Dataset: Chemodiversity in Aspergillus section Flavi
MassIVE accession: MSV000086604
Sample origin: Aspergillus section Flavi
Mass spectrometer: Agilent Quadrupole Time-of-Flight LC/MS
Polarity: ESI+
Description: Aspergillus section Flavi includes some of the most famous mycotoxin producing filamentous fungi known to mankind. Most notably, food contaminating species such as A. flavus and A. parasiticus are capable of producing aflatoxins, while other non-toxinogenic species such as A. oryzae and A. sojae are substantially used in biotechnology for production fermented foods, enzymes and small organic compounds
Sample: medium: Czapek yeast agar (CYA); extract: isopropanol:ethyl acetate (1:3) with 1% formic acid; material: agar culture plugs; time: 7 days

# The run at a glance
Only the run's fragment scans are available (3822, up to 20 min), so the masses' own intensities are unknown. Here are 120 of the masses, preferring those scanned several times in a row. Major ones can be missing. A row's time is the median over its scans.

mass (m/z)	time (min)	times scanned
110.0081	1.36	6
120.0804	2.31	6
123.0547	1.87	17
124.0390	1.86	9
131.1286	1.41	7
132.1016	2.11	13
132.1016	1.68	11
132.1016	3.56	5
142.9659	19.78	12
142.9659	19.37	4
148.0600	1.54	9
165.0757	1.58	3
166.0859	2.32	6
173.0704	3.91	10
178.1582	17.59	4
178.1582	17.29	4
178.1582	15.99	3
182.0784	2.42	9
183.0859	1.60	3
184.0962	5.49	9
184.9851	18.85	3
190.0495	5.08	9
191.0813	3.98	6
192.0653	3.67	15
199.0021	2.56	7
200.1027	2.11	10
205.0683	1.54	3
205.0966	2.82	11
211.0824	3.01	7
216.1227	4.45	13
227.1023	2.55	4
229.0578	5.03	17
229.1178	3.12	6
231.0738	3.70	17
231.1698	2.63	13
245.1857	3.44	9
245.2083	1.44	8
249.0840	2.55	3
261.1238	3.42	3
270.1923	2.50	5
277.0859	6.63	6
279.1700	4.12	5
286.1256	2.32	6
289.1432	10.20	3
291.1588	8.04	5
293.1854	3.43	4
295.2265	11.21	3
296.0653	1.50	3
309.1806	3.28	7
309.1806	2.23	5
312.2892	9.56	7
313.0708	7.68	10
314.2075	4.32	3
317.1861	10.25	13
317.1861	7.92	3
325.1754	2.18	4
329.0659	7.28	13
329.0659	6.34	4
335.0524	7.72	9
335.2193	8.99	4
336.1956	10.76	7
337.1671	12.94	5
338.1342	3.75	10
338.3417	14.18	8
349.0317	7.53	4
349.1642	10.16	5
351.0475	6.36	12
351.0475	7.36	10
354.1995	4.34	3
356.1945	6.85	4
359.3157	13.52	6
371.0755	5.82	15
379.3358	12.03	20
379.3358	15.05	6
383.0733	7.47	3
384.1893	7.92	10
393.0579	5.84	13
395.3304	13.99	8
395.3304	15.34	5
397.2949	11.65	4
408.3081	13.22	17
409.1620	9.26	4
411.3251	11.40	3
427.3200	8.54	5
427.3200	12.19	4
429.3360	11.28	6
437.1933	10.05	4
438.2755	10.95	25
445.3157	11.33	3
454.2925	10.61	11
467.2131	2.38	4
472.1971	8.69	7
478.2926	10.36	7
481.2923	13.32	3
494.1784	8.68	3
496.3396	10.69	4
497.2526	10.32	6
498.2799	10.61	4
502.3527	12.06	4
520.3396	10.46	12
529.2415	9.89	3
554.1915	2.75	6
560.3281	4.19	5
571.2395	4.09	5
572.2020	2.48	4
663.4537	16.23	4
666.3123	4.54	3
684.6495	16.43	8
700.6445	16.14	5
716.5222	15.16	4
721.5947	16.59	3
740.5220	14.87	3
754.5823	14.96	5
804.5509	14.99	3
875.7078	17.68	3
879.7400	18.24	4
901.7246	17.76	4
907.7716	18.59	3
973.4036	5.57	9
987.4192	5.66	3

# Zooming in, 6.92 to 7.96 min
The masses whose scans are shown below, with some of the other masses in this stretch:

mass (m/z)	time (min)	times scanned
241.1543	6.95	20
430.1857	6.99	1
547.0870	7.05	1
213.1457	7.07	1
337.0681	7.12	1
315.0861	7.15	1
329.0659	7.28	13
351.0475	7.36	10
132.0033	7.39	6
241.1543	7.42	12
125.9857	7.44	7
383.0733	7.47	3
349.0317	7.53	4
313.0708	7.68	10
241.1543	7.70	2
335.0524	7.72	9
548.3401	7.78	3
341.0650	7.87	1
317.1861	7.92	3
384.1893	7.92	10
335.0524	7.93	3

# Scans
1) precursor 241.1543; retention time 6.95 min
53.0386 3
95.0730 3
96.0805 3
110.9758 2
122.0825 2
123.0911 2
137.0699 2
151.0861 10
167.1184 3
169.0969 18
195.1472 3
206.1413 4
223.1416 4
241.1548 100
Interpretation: Ion formula C12H21N2O3+; adduct and structure open. Estimated probability 0.91.
Peak formulas, by exact mass: 53.0386: C4H5+ | 96.0805: C6H10N+ | 123.0911: C7H11N2+ | 137.0699: C7H9N2O+ | 151.0861: C8H11N2O+ loss of C4H10O2 | 167.1184: C9H15N2O+ loss of C3H6O2 | 169.0969: C8H13N2O2+ loss of C4H8O | 206.1413: C12H18N2O+• | 241.1548: C12H21N2O3+ (precursor)
Structure candidates for C12H20N2O3 [M+H]+, most likely first: Neohydroxyaspergillic Acid, CC(C)Cc1ncc(C(O)C(C)C)n(O)c1=O 0.39 | CCC(C)(O)c1cnc(CC(C)C)c(=O)n1O 0.10 | not listed 0.51

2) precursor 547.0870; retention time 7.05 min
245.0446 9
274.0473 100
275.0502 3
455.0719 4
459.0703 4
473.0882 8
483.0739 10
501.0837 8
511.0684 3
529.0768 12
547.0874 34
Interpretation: Ion formula C28H19O12+; adduct and structure open. Estimated probability 1.00. Class: Naphthopyrans.
Peak formulas, by exact mass: 245.0446: C13H9O5+ | 274.0473: C14H10O6+• | 473.0882: C26H17O9+ loss of C2H2O3 | 529.0768: C28H17O11+ loss of H2O | 547.0874: C28H19O12+ (precursor)

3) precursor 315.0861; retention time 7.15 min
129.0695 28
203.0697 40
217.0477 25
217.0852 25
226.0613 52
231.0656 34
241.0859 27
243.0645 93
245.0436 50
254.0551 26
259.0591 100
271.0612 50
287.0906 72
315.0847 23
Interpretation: [M+H]+ of C17H14O6. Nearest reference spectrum Aflatoxin B2, COc1cc2c(c3oc(=O)c4c(c13)CCC4=O)C1CCOC1O2; the fit is partial, so an isomer is as likely. (Phenylpropanoids and polyketides / Coumarins and derivatives).
Peak formulas, by exact mass: 203.0697: C12H11O3+ | 226.0613: C14H10O3+• | 231.0656: C13H11O4+ loss of C4H4O2 | 241.0859: C15H13O3+ loss of C2H2O3 | 243.0645: C14H11O4+ loss of C3H4O2 | 245.0436: C13H9O5+ loss of C4H6O | 259.0591: C14H11O5+ loss of C3H4O | 287.0906: C16H15O5+ loss of CO | 315.0847: C17H15O6+ (precursor)

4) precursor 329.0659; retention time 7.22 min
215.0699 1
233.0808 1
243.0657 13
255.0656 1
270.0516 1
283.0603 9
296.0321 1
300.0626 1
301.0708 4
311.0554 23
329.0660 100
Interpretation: C17H13O7+; most likely C17H12O7 as [M+H]+. No structure assigned. Estimated probability 0.94. Class: Coumarins and derivatives.
Peak formulas, by exact mass: 215.0699: C13H11O3+ | 243.0657: C14H11O4+ loss of C3H2O3 | 255.0656: C15H11O4+ loss of C2H2O3 | 283.0603: C16H11O5+ loss of CH2O2 | 301.0708: C16H13O6+ loss of CO | 311.0554: C17H11O6+ loss of H2O | 329.0660: C17H13O7+ (precursor)
Structure candidates for C17H12O7 [M+H]+, most likely first: aflatoxin G1, COc1cc2c(c3oc(=O)c4c(c13)CCOC4=O)C1C=COC1O2 0.22 | Aflatoxin M1, COc1cc2c(c3oc(=O)c4c(c13)CCC4=O)C1(O)C=COC1O2 0.21 | Aflatoxin Q1, COc1cc2c(c3oc(=O)c4c(c13)C(O)CC4=O)C1C=COC1O2 0.16 | Aflatoxin B1 exo-8,9-epoxide, COc1cc2c(c3oc(=O)c4c(c13)CCC4=O)C1C(O2)OC2OC21 0.05 | not listed 0.36

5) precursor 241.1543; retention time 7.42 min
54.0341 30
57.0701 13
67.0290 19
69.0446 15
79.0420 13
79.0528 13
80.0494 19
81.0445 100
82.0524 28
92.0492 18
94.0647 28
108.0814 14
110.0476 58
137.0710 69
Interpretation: C12H21N2O3+; most likely C12H20N2O3 as [M+H]+. No structure assigned. Estimated probability 0.89. Class: Diazines.
Peak formulas, by exact mass: 54.0341: C3H4N+ | 57.0701: C4H9+ | 67.0290: C3H3N2+ | 69.0446: C3H5N2+ | 79.0420: C5H5N+• | 80.0494: C5H6N+ | 81.0445: C4H5N2+ | 92.0492: C6H6N+ | 94.0647: C6H8N+ | 108.0814: C7H10N+ | 110.0476: C5H6N2O+• | 137.0710: C7H9N2O+
Structure candidates for C12H20N2O3 [M+H]+, most likely first: CCC(C)(O)c1cnc(CC(C)C)c(=O)n1O 0.23 | Neohydroxyaspergillic Acid, CC(C)Cc1ncc(C(O)C(C)C)n(O)c1=O 0.19 | not listed 0.58

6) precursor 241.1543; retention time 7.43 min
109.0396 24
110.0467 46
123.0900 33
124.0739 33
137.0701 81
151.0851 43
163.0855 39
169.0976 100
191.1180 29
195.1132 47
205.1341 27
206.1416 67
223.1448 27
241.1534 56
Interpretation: C12H21N2O3+; most likely C12H20N2O3 as [M+H]+. No structure assigned. Estimated probability 0.72.
Peak formulas, by exact mass: 109.0396: C5H5N2O+ | 110.0467: C5H6N2O+• | 137.0701: C7H9N2O+ | 163.0855: C9H11N2O+ | 169.0976: C8H13N2O2+ loss of C4H8O | 191.1180: C11H15N2O+ | 195.1132: C10H15N2O2+ loss of C2H6O | 205.1341: C12H17N2O+ loss of 2 H2O | 206.1416: C12H18N2O+• | 223.1448: C12H19N2O2+ loss of H2O | 241.1534: C12H21N2O3+ (precursor)
Structure candidates for C12H20N2O3 [M+H]+, most likely first: CCC(C)(O)c1cnc(CC(C)C)c(=O)n1O 0.14 | Neohydroxyaspergillic Acid, CC(C)Cc1ncc(C(O)C(C)C)n(O)c1=O 0.13 | not listed 0.73

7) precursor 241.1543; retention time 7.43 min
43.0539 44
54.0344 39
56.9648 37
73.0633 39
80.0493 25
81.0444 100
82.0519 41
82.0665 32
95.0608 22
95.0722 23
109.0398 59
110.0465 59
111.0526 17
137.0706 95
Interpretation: C12H21N2O3+; most likely C12H20N2O3 as [M+H]+. No structure assigned. Estimated probability 0.89. Class: Diazines.
Peak formulas, by exact mass: 43.0539: C3H7+ | 54.0344: C3H4N+ | 80.0493: C5H6N+ | 81.0444: C4H5N2+ | 95.0608: C5H7N2+ | 109.0398: C5H5N2O+ | 110.0465: C5H6N2O+• | 137.0706: C7H9N2O+
Structure candidates for C12H20N2O3 [M+H]+, most likely first: CCC(C)(O)c1cnc(CC(C)C)c(=O)n1O 0.23 | Neohydroxyaspergillic Acid, CC(C)Cc1ncc(C(O)C(C)C)n(O)c1=O 0.19 | not listed 0.58

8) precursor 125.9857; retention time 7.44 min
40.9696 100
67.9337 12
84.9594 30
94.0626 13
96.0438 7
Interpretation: Reads as inorganic or metal-containing ion. A better scan would help confirm this. Estimated probability 0.78.

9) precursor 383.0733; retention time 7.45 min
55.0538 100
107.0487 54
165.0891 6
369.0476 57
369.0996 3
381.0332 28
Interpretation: Tentative composition C18H16NaO8+. Estimated probability 0.71.
Peak formulas, by exact mass: 55.0538: C4H7+ | 107.0487: C7H7O+

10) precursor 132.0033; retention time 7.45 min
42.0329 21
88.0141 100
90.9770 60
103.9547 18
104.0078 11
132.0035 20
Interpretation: Reads as inorganic or metal-containing ion. A better scan would help confirm this. Estimated probability 0.78.

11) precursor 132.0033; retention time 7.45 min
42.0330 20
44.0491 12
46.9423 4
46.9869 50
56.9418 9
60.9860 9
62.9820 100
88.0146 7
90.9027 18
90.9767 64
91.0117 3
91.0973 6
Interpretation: Reads as inorganic or metal-containing ion. Estimated probability 0.80.

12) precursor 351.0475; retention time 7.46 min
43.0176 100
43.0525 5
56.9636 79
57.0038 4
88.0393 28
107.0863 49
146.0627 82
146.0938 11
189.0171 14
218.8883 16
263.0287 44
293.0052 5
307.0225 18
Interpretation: This mass peaks at the same time as that of scan 4, and together they fit one molecule, C17H12O7, as [M+H]+ there and [M+Na]+ here. So this ion is probably C17H12NaO7+.

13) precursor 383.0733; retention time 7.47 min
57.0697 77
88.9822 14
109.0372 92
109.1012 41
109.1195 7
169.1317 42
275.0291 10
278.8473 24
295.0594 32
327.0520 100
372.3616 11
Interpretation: Tentative composition C18H16NaO8+. A better scan would help confirm this.

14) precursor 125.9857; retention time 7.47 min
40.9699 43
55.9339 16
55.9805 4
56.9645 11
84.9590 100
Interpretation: Reads as inorganic or metal-containing ion. Estimated probability 0.80.

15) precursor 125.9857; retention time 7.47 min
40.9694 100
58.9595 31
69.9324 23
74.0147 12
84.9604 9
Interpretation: Reads as inorganic or metal-containing ion. A better scan would help confirm this. Estimated probability 0.78.

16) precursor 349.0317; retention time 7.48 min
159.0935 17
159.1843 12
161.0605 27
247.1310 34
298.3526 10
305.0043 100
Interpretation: C17H10NaO7+; most likely C17H10O7 as [M+Na]+. No structure assigned. This ion alone may not settle the call. Estimated probability 0.90.

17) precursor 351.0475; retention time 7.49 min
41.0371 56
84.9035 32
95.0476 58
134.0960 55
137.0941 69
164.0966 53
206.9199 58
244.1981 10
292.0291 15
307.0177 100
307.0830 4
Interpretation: This mass peaks at the same time as that of scan 4, and together they fit one molecule, C17H12O7, as [M+H]+ there and [M+Na]+ here. So this ion is probably C17H12NaO7+.

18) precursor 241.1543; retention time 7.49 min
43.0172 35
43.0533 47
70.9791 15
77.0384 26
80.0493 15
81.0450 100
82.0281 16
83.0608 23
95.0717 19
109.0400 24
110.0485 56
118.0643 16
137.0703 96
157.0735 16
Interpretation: Tentative composition C12H21N2O3+. Estimated probability 0.55.
Peak formulas, by exact mass: 43.0172: C2H3O+ | 43.0533: C3H7+ | 77.0384: C6H5+ | 80.0493: C5H6N+ | 81.0450: C4H5N2+ | 82.0281: C4H4NO+ | 83.0608: C4H7N2+ | 109.0400: C5H5N2O+ | 118.0643: C8H8N+ | 137.0703: C7H9N2O+
Structure candidates for C12H20N2O3 [M+H]+, most likely first: Neohydroxyaspergillic Acid, CC(C)Cc1ncc(C(O)C(C)C)n(O)c1=O 0.22 | CC(C)Cc1ncc(C(O)C(C)C)[n+]([O-])c1O 0.10 | Pirbuterol, CC(C)(C)NCC(O)c1ccc(O)c(CO)n1 0.04 | not listed 0.64

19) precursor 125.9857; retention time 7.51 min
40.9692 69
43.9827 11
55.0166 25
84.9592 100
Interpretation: Reads as inorganic or metal-containing ion. Estimated probability 0.65.

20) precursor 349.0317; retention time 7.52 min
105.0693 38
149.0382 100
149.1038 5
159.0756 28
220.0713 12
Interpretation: C17H10NaO7+; most likely C17H10O7 as [M+Na]+. No structure assigned. This ion alone may not settle the call. Estimated probability 0.89.

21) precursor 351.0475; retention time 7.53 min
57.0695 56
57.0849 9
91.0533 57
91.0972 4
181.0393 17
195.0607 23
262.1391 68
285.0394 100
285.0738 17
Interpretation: This mass peaks at the same time as that of scan 4, and together they fit one molecule, C17H12O7, as [M+H]+ there and [M+Na]+ here. So this ion is probably C17H12NaO7+.

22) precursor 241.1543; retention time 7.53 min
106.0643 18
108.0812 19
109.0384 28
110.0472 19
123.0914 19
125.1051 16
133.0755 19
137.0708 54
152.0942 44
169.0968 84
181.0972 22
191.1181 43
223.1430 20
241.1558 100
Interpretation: Precursor loses H2O to 223.1430. Tentative formulas, best first: C12H21N2O3+, score 0.89. Top candidate: [M+H]+ of C12H20N2O3. Under C12H21N2O3+: fragments: 223.1430 C12H19N2O2+, 191.1181 C11H15N2O+, 181.0972 C9H13N2O2+, 169.0968 C8H13N2O2+, 137.0708 C7H9N2O+, 123.0914 C7H11N2+, 108.0812 C7H10N+, 106.0643 C7H8N+. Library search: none.

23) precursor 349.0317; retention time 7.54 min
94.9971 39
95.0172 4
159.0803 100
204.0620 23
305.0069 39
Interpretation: Ion formula C17H10NaO7+; adduct and structure open. This ion alone may not settle the call. Some main peaks are unassigned, so the spectrum may be mixed.

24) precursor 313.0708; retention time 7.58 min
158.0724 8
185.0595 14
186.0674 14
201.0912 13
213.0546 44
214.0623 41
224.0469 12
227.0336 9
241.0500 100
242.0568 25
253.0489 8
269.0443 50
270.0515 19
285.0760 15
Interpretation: Aflatoxin b1, C17H12O6, [M+H]+, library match (level 2). SMILES COc1cc2c(c3oc(=O)c4c(c13)CCC4=O)C1C=COC1O2. (Phenylpropanoids and polyketides / Coumarins and derivatives).
Peak formulas, by exact mass: 185.0595: C12H9O2+ | 186.0674: C12H10O2+• | 213.0546: C13H9O3+ | 214.0623: C13H10O3+• | 224.0469: C14H8O3+• | 227.0336: C13H7O4+ loss of C4H6O2 | 241.0500: C14H9O4+ loss of C3H4O2 | 242.0568: C14H10O4+• | 253.0489: C15H9O4+ loss of C2H4O2 | 269.0443: C15H9O5+ loss of C2H4O | 270.0515: C15H10O5+• | 285.0760: C16H13O5+ loss of CO

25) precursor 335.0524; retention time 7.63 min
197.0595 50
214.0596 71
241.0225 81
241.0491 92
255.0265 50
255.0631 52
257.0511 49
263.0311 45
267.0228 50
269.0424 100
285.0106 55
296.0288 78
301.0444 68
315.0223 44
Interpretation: Appears at about the same time as scan 24, and together they fit one molecule, C17H12O6, as [M+H]+ there and [M+Na]+ here. That would make the ion C17H12NaO6+.

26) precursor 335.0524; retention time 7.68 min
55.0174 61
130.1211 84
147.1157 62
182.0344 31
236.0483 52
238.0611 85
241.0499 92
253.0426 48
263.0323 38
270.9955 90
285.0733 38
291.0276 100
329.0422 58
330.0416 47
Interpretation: Elutes with scan 24, and together they fit one molecule, C17H12O6, as [M+H]+ there and [M+Na]+ here. The ion is then C17H12NaO6+.

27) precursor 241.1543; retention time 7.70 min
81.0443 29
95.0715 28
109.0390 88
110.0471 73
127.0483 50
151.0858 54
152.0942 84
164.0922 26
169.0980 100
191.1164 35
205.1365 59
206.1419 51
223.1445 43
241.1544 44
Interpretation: C12H21N2O3+; most likely C12H20N2O3 as [M+H]+. No structure assigned. Estimated probability 0.88. Class: Diazines. A better scan would help confirm this.
Peak formulas, by exact mass: 81.0443: C4H5N2+ | 109.0390: C5H5N2O+ | 110.0471: C5H6N2O+• | 151.0858: C8H11N2O+ loss of C4H10O2 | 152.0942: C8H12N2O+• | 206.1419: C12H18N2O+• | 223.1445: C12H19N2O2+ loss of H2O | 241.1544: C12H21N2O3+ (precursor)
Structure candidates for C12H20N2O3 [M+H]+, most likely first: CCC(C)(O)c1cnc(CC(C)C)c(=O)n1O 0.18 | Neohydroxyaspergillic Acid, CC(C)Cc1ncc(C(O)C(C)C)n(O)c1=O 0.16 | not listed 0.66

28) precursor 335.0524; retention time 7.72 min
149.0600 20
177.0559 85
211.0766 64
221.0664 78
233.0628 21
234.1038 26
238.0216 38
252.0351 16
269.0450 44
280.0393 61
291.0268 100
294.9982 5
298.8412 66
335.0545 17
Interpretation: Elutes with scan 24, and together they fit one molecule, C17H12O6, as [M+H]+ there and [M+Na]+ here. That would make the ion C17H12NaO6+.

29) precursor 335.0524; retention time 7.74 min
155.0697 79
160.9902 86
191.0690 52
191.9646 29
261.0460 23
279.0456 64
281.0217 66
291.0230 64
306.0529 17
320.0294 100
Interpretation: Comes out with scan 24, and the two masses fit one molecule, C17H12O6, as [M+H]+ there and [M+Na]+ here. The ion is then C17H12NaO6+.

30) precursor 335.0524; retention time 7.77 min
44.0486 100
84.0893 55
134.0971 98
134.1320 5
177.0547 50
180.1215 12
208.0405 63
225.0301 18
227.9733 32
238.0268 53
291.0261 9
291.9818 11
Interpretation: Elutes with scan 24, and together they fit one molecule, C17H12O6, as [M+H]+ there and [M+Na]+ here. That would make the ion C17H12NaO6+.

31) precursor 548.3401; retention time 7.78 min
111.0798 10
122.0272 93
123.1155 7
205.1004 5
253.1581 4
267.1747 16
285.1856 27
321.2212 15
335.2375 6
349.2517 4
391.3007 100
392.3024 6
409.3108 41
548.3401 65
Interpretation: C31H50NO5S+; most likely C31H49NO5S as [M+H]+. No structure assigned. Estimated probability 0.90. Class: Steroids and steroid derivatives.
Peak formulas, by exact mass: 111.0798: C7H11O+ | 122.0272: C3H8NO2S+ | 205.1004: C16H13+ | 253.1581: C18H21O+ | 267.1747: C19H23O+ | 285.1856: C19H25O2+ | 321.2212: C23H29O+ | 335.2375: C24H31O+ | 349.2517: C25H33O+ | 548.3401: C31H50NO5S+ (precursor)

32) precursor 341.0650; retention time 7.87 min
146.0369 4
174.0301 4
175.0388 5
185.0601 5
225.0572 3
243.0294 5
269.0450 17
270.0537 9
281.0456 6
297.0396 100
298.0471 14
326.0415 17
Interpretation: C18H13O7+; most likely C18H12O7 as [M+H]+. No structure assigned. Estimated probability 0.87. Class: Benzopyrans.
Peak formulas, by exact mass: 175.0388: C10H7O3+ | 185.0601: C12H9O2+ | 243.0294: C13H7O5+ loss of C5H6O2 | 269.0450: C15H9O5+ loss of C3H4O2 | 297.0396: C16H9O6+ loss of C2H4O | 298.0471: C16H10O6+• | 326.0415: C17H10O7+•
Structure candidates for C18H12O7 [M+H]+, most likely first: COc1ccc(O)c2c(=O)c3c(O)cc4c(c3oc12)C1C=COC1O4 0.14 | COc1cc2c(c3oc4c(O)ccc(O)c4c(=O)c13)C1C=COC1O2 0.08 | not listed 0.78

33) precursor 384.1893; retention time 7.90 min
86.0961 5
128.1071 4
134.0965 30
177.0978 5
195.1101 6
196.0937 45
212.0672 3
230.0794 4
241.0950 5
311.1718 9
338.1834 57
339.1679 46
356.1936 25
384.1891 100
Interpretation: C19H27N3NaO4+; most likely C19H27N3O4 as [M+Na]+. No structure assigned. Estimated probability 0.95. Class: Carboxylic acids and derivatives.
Peak formulas, by exact mass: 86.0961: C5H12N+ | 128.1071: C7H14NO+ | 134.0965: C9H12N+ | 195.1101: C8H16N2NaO2+ | 196.0937: C8H15NNaO3+ | 230.0794: C11H13NNaO3+ | 241.0950: C12H14N2NaO2+ | 311.1718: C17H24N2NaO2+ loss of C2H3NO2 | 338.1834: C18H25N3NaO2+ loss of CH2O2 | 339.1679: C18H24N2NaO3+ loss of CH3NO | 356.1936: C18H27N3NaO3+ loss of CO | 384.1891: C19H27N3NaO4+ (precursor)

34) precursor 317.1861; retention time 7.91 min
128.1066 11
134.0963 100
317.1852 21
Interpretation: Tentative composition C18H25N2O3+. Estimated probability 0.89. Class: Carboxylic acids and derivatives.
Peak formulas, by exact mass: 128.1066: C7H14NO+ | 134.0963: C9H12N+ | 317.1852: C18H25N2O3+ (precursor)
Structure candidates for C18H26N2O4 [M+H-H2O]+, most likely first: Simplicilliumtide H, CCC(C)C(NC(C)=O)C(=O)N(C)C(Cc1ccccc1)C(=O)O 0.34 | CC(=O)NC(CC(C)C)C(=O)N(C)C(Cc1ccccc1)C(=O)O (in silico) 0.06 | not listed 0.60

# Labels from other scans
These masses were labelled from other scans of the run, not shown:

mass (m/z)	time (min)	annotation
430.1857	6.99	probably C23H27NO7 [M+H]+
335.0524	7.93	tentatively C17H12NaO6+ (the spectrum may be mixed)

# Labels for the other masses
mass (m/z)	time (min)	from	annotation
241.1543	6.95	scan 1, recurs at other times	C12H21N2O3+ (perhaps background, or a peak's tail)
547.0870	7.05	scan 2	C28H19O12+
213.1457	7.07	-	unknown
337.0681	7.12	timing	probably [M+Na]+ of the molecule that gives 315.0861 (tentatively Aflatoxin B2 or an isomer)
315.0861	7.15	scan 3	tentatively Aflatoxin B2 or an isomer, C17H14O6 [M+H]+
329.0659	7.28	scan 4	probably C17H12O7 [M+H]+
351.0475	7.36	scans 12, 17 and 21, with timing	probably [M+Na]+ of the molecule that gives 329.0659 (C17H12O7)
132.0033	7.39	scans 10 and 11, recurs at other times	probably an inorganic or metal-containing ion (perhaps background, or a peak's tail)
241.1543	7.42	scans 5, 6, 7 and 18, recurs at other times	probably C12H20N2O3 [M+H]+ (perhaps background, or a peak's tail)
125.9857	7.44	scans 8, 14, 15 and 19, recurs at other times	probably an inorganic or metal-containing ion (perhaps background, or a peak's tail)
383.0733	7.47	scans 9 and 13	tentatively C18H16NaO8+
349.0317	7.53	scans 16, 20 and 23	probably C17H10O7 [M+Na]+
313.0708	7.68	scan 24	putatively Aflatoxin b1, C17H12O6 [M+H]+
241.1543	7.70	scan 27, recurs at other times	probably C12H20N2O3 [M+H]+ (perhaps background, or a peak's tail)
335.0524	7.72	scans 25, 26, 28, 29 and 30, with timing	probably [M+Na]+ of the molecule that gives 313.0708 (putatively Aflatoxin b1)
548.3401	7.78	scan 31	probably C31H49NO5S [M+H]+
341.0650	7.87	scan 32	probably C18H12O7 [M+H]+
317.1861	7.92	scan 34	tentatively C18H25N2O3+
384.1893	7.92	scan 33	probably C19H27N3O4 [M+Na]+

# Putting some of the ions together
- At 7.15 min, 2 masses probably come from one molecule, tentatively Aflatoxin B2 or an isomer (C17H14O6): 315.0861 [M+H]+ and 337.0681 [M+Na]+.
- At 7.28 min, 2 masses probably come from one molecule, C17H12O7: 329.0659 [M+H]+ and 351.0475 [M+Na]+.
- At 7.68 min, 2 masses probably come from one molecule, putatively Aflatoxin b1 (C17H12O6): 313.0708 [M+H]+ and 335.0524 [M+Na]+.